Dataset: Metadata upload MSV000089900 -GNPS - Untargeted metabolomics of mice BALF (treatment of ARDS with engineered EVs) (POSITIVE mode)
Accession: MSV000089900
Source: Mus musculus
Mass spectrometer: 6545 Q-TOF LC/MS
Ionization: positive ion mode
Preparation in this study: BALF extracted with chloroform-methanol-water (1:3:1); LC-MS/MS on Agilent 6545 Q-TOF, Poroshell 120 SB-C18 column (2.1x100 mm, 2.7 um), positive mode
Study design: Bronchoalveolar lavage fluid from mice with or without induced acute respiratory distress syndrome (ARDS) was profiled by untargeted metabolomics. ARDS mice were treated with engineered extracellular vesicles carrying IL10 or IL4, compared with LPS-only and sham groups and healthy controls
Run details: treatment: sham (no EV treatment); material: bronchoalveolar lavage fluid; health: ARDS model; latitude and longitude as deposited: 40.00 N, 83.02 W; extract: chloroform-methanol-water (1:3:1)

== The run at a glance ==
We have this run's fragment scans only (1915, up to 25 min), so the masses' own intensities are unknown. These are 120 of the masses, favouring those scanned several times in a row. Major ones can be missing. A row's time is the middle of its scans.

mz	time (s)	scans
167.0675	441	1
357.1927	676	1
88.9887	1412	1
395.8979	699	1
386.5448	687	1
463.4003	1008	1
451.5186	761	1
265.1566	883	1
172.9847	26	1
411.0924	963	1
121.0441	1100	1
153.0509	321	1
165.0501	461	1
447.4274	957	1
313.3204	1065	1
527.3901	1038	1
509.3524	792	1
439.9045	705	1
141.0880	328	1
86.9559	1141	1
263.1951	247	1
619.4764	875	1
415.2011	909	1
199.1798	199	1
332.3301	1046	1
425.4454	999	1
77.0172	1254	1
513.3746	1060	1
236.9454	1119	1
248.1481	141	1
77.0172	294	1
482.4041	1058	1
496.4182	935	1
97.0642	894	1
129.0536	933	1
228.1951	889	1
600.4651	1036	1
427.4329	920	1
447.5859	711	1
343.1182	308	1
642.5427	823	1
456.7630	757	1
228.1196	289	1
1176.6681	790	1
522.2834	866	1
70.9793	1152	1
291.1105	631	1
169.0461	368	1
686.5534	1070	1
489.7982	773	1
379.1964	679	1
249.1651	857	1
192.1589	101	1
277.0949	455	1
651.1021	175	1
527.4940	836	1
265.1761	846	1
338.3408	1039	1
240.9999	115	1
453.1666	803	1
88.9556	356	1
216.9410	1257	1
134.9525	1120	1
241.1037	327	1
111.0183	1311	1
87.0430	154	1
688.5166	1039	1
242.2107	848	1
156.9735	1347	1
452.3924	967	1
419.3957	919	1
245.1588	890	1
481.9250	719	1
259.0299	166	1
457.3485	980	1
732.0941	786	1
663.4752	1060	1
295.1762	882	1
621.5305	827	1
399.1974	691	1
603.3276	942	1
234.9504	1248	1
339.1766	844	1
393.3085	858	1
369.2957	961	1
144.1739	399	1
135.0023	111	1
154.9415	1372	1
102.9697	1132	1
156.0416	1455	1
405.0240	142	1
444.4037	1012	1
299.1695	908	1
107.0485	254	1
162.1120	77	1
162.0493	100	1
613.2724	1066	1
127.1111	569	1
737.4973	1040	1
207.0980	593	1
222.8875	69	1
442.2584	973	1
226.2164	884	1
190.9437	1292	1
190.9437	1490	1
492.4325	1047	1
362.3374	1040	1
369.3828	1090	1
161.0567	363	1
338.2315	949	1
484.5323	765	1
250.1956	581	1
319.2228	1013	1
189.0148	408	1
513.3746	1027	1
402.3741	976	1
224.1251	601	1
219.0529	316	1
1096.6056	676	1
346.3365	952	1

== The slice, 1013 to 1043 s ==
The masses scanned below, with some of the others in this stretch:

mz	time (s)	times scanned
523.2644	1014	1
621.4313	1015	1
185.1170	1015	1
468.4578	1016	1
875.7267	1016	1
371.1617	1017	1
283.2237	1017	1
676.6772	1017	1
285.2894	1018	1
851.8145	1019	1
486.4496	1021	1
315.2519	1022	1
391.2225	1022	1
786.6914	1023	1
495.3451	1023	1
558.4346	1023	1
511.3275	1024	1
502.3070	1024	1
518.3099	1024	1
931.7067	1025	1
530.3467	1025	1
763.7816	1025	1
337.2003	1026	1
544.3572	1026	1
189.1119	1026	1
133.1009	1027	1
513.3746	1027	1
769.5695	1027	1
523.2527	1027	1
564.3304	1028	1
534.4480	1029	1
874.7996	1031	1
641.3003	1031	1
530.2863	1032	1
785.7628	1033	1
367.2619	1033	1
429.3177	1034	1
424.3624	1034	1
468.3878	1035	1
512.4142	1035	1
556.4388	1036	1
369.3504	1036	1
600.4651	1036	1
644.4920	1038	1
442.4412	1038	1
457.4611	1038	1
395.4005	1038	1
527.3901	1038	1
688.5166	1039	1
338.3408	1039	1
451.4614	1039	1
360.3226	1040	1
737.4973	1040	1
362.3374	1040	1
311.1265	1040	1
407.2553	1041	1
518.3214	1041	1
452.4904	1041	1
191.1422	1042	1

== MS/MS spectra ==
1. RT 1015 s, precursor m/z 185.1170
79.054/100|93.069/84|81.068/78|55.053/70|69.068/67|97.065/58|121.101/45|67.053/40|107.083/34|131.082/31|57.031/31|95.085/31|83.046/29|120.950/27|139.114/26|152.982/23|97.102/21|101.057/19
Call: Tentative composition C10H17O3+. This spectrum alone may not be enough to confirm it.

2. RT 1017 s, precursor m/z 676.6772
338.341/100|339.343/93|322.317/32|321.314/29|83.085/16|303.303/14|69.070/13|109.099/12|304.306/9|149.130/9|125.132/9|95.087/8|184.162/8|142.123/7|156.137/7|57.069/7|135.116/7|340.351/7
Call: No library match. No confident formula.

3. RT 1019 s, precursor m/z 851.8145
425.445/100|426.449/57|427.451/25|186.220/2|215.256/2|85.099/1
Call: Tentative composition C53H107N2O5+. Confidence 0.51.
Annotated peaks: 425.445 C27H57N2O+

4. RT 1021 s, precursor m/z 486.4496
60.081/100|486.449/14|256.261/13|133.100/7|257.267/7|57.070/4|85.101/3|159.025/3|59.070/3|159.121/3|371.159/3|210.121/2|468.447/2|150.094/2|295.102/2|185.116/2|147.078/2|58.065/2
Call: Tentative composition C29H60NO4+. Confidence 0.59.
Annotated peaks: 486.449 C29H60NO4+ (precursor) | 256.261 C16H34NO+ | 133.100 C10H13+ | 60.081 C3H10N+

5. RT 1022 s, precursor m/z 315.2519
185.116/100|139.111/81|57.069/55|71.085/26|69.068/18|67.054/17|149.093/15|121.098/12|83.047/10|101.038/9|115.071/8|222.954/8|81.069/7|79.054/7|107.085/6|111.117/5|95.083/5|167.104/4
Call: Ion C18H35O4+, likely [M+H]+ of C18H34O4; structure open. Confidence 0.97.
Annotated peaks: 185.116 C10H17O3+ | 139.111 C9H15O+ | 111.117 C8H15+ | 107.085 C8H11+ | 101.038 C8H5+ | 81.069 C6H9+ | 79.054 C6H7+ | 71.085 C5H11+ | 67.054 C5H7+ | 57.069 C4H9+
Chance of each structure for C18H34O4 [M+H]+: Dibutyl sebacate, CCCCOC(=O)CCCCCCCCC(=O)OCCCC: 0.19 | bis(2-methylpropyl) decanedioate, CC(C)COC(=O)CCCCCCCCC(=O)OCC(C)C: 0.04 | 10-(2-ethylhexoxy)-10-oxodecanoic acid, CCCCC(CC)COC(=O)CCCCCCCCC(=O)O: 0.03 | something else: 0.74

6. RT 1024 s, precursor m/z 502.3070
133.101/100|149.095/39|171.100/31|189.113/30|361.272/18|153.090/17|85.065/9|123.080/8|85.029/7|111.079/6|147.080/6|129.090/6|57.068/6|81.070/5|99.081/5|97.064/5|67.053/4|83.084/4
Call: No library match. No confident formula.

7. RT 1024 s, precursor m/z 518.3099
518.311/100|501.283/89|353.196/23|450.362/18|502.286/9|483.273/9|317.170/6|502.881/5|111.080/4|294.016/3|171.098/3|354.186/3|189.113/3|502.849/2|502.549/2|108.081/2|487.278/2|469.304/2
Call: Tentative composition C29H44NO7+. Confidence 0.57.
Annotated peaks: 518.311 C29H44NO7+ (precursor) | 501.283 C29H41O7+ loss of NH3 | 483.273 C29H39O6+ loss of H2O + NH3 | 353.196 C19H29O6+ | 111.080 C7H11O+

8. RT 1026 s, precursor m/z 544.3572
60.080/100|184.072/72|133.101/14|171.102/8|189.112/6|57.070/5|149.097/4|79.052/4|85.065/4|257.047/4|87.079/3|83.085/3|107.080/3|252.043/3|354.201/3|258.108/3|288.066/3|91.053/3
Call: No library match. No confident formula.

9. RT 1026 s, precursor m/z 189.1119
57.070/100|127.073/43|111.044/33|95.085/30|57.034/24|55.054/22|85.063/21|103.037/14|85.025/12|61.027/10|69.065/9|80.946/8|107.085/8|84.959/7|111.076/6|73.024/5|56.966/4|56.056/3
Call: Ion formula C9H17O4+; adduct and structure open. Confidence 0.95.
Annotated peaks: 111.044 C6H7O2+ | 107.085 C8H11+ | 95.085 C7H11+ loss of C2H6O4 | 61.027 C2H5O2+ | 57.070 C4H9+ | 57.034 C3H5O+ | 55.054 C4H7+

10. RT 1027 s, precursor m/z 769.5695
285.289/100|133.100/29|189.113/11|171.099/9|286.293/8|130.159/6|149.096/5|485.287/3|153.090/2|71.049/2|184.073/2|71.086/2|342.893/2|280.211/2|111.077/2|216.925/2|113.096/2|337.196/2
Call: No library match. No confident formula.

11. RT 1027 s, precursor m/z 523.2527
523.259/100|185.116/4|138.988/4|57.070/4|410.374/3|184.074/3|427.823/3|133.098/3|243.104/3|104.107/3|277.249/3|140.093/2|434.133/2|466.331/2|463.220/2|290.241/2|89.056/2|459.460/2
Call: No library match. No confident formula.

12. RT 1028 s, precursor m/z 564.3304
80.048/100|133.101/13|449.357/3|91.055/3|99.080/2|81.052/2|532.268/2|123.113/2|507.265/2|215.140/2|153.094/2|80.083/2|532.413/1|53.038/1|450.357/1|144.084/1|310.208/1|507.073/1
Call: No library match. No confident formula.

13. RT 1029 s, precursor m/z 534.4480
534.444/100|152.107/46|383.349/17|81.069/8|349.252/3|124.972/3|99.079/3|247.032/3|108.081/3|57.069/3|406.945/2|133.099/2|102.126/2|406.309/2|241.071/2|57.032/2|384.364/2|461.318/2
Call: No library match. No confident formula.

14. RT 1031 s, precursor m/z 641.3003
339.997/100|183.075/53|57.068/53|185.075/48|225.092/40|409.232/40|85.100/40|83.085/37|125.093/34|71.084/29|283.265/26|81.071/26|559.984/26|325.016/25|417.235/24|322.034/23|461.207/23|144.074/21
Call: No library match. No confident formula.

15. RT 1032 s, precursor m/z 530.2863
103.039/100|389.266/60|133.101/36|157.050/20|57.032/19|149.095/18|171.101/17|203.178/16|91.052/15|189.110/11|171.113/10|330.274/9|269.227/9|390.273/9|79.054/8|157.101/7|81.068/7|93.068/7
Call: Ion formula C26H45NO8P+; adduct and structure open. Confidence 0.96.
Annotated peaks: 390.273 C20H41NO4P+ | 389.266 C24H37O4+ | 203.178 C15H23+ | 171.101 C9H15O3+ | 157.101 C12H13+ | 149.095 C10H13O+ | 133.101 C10H13+ | 103.039 C4H7O3+ | 79.054 C6H7+

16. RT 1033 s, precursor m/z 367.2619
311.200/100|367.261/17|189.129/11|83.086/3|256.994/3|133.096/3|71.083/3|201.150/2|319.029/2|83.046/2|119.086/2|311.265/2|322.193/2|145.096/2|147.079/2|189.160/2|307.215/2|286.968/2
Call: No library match. Formula candidates: C25H35O2+ 0.53. Mass differences fit C4H8 to 311.200.

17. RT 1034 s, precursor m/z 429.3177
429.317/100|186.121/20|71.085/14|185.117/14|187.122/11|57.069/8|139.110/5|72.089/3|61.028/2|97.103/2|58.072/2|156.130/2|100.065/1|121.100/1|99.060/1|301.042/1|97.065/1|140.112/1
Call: Ion formula C22H46NaO6+; adduct and structure open. This ion alone may not settle the call. Confidence 0.96.
Annotated peaks: 429.317 C22H46NaO6+ (precursor) | 185.117 C10H17O3+ | 139.110 C9H15O+ | 97.065 C6H9O+ | 71.085 C5H11+ | 61.028 C2H5O2+ | 57.069 C4H9+

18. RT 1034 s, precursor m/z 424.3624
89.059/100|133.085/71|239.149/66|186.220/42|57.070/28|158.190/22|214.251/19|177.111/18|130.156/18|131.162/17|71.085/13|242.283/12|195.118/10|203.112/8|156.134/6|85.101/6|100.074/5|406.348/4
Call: Ion formula C22H50NO6+; adduct and structure open. Confidence 0.98. Class: Organooxygen compounds.
Annotated peaks: 242.283 C16H36N+ | 239.149 C10H23O6+ | 214.251 C14H32N+ | 186.220 C12H28N+ | 158.190 C10H24N+ | 85.101 C6H13+ | 71.085 C5H11+ | 57.070 C4H9+

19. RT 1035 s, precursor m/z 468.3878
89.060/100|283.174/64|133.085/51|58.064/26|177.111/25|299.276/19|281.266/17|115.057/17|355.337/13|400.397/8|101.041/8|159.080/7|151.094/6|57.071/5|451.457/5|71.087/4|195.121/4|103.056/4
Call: Tentative composition C24H54NO7+. This spectrum alone may not be enough to confirm it. Confidence 0.69.
Annotated peaks: 283.174 C12H27O7+ | 159.080 C11H11O+

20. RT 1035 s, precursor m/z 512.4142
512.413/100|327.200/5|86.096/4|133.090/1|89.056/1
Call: Tentative composition C26H58NO8+. Confidence 0.81.
Annotated peaks: 512.413 C26H58NO8+ (precursor) | 327.200 C14H31O8+

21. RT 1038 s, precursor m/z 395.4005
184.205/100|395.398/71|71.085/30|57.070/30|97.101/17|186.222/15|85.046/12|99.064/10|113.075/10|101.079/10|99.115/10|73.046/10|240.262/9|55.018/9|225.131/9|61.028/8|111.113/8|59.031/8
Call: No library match. Formula candidates: C25H51N2O+ 0.17.

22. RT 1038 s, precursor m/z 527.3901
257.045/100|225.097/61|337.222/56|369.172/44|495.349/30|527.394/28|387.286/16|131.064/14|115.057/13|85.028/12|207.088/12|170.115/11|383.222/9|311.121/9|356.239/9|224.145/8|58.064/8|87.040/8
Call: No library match. No confident formula.

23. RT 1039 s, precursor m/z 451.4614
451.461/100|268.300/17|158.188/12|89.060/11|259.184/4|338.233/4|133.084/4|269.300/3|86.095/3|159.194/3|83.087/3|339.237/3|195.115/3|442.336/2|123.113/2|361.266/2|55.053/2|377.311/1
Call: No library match. No confident formula.

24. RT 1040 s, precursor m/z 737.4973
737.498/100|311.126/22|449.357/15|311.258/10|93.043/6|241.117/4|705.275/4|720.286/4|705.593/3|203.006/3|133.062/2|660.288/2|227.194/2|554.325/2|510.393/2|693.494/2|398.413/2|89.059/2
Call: Tentative composition C36H74NaO13+. This ion alone may not settle the call.

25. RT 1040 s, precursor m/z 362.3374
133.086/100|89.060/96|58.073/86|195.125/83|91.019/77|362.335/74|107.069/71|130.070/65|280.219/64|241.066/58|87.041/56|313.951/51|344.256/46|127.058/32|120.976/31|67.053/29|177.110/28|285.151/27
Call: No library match. No confident formula.

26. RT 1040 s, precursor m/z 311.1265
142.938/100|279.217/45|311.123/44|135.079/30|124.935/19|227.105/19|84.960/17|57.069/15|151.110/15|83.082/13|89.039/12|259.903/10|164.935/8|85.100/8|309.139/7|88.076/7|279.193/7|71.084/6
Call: Tentative composition C19H19O4+. May be an in-source fragment.

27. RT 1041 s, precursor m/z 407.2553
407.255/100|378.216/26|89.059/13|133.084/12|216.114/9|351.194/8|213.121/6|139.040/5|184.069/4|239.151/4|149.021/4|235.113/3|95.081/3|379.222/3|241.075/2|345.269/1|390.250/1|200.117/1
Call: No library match. No confident formula. Mass differences fit C4H8 to 351.194.

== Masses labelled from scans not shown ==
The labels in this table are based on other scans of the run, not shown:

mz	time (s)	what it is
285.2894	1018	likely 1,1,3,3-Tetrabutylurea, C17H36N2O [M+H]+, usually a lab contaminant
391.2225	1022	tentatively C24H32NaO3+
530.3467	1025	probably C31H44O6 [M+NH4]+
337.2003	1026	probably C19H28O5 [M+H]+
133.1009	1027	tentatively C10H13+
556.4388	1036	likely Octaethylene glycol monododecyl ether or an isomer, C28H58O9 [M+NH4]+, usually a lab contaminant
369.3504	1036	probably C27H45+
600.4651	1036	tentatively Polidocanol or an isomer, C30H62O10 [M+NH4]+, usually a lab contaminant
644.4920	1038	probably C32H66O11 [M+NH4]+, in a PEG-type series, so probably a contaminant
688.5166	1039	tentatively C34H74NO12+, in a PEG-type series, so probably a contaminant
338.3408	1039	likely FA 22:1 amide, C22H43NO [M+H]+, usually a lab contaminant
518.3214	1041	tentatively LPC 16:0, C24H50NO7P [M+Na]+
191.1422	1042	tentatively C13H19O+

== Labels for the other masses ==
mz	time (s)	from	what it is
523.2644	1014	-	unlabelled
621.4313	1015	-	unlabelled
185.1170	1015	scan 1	tentatively C10H17O3+
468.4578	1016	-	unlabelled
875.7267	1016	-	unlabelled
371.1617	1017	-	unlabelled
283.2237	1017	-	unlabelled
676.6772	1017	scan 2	unlabelled
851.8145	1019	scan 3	tentatively C53H107N2O5+
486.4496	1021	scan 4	tentatively C29H60NO4+
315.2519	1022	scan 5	probably C18H34O4 [M+H]+
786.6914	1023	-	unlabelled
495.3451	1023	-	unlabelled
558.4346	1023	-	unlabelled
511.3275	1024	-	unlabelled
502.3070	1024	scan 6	unlabelled
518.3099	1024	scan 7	tentatively C29H44NO7+
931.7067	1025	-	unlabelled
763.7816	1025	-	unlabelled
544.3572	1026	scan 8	unlabelled
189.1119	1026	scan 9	C9H17O4+
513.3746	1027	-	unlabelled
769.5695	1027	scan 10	unlabelled
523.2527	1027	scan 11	unlabelled
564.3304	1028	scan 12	unlabelled
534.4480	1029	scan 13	unlabelled
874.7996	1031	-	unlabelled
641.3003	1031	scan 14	unlabelled
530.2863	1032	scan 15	C26H45NO8P+
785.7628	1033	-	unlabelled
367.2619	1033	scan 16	unlabelled
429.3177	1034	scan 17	probably C22H46NaO6+
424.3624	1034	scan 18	C22H50NO6+, in a PEG-type series, so probably a contaminant
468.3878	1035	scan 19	tentatively C24H54NO7+, in a PEG-type series, so probably a contaminant
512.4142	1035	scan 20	tentatively C26H58NO8+, in a PEG-type series, so probably a contaminant
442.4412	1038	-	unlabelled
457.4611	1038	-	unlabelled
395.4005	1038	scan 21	unlabelled
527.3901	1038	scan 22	unlabelled
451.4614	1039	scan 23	unlabelled
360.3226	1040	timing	probably [M+Na]+ of the molecule that gives 338.3408 (likely FA 22:1 amide), usually a lab contaminant
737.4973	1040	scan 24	tentatively C36H74NaO13+
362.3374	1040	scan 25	unlabelled
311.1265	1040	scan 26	tentatively C19H19O4+
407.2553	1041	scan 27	unlabelled
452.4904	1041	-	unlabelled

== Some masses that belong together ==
- At 1039 s, 2 masses probably come from one molecule, likely FA 22:1 amide (C22H43NO), usually a lab contaminant: 338.3408 [M+H]+ and 360.3226 [M+Na]+.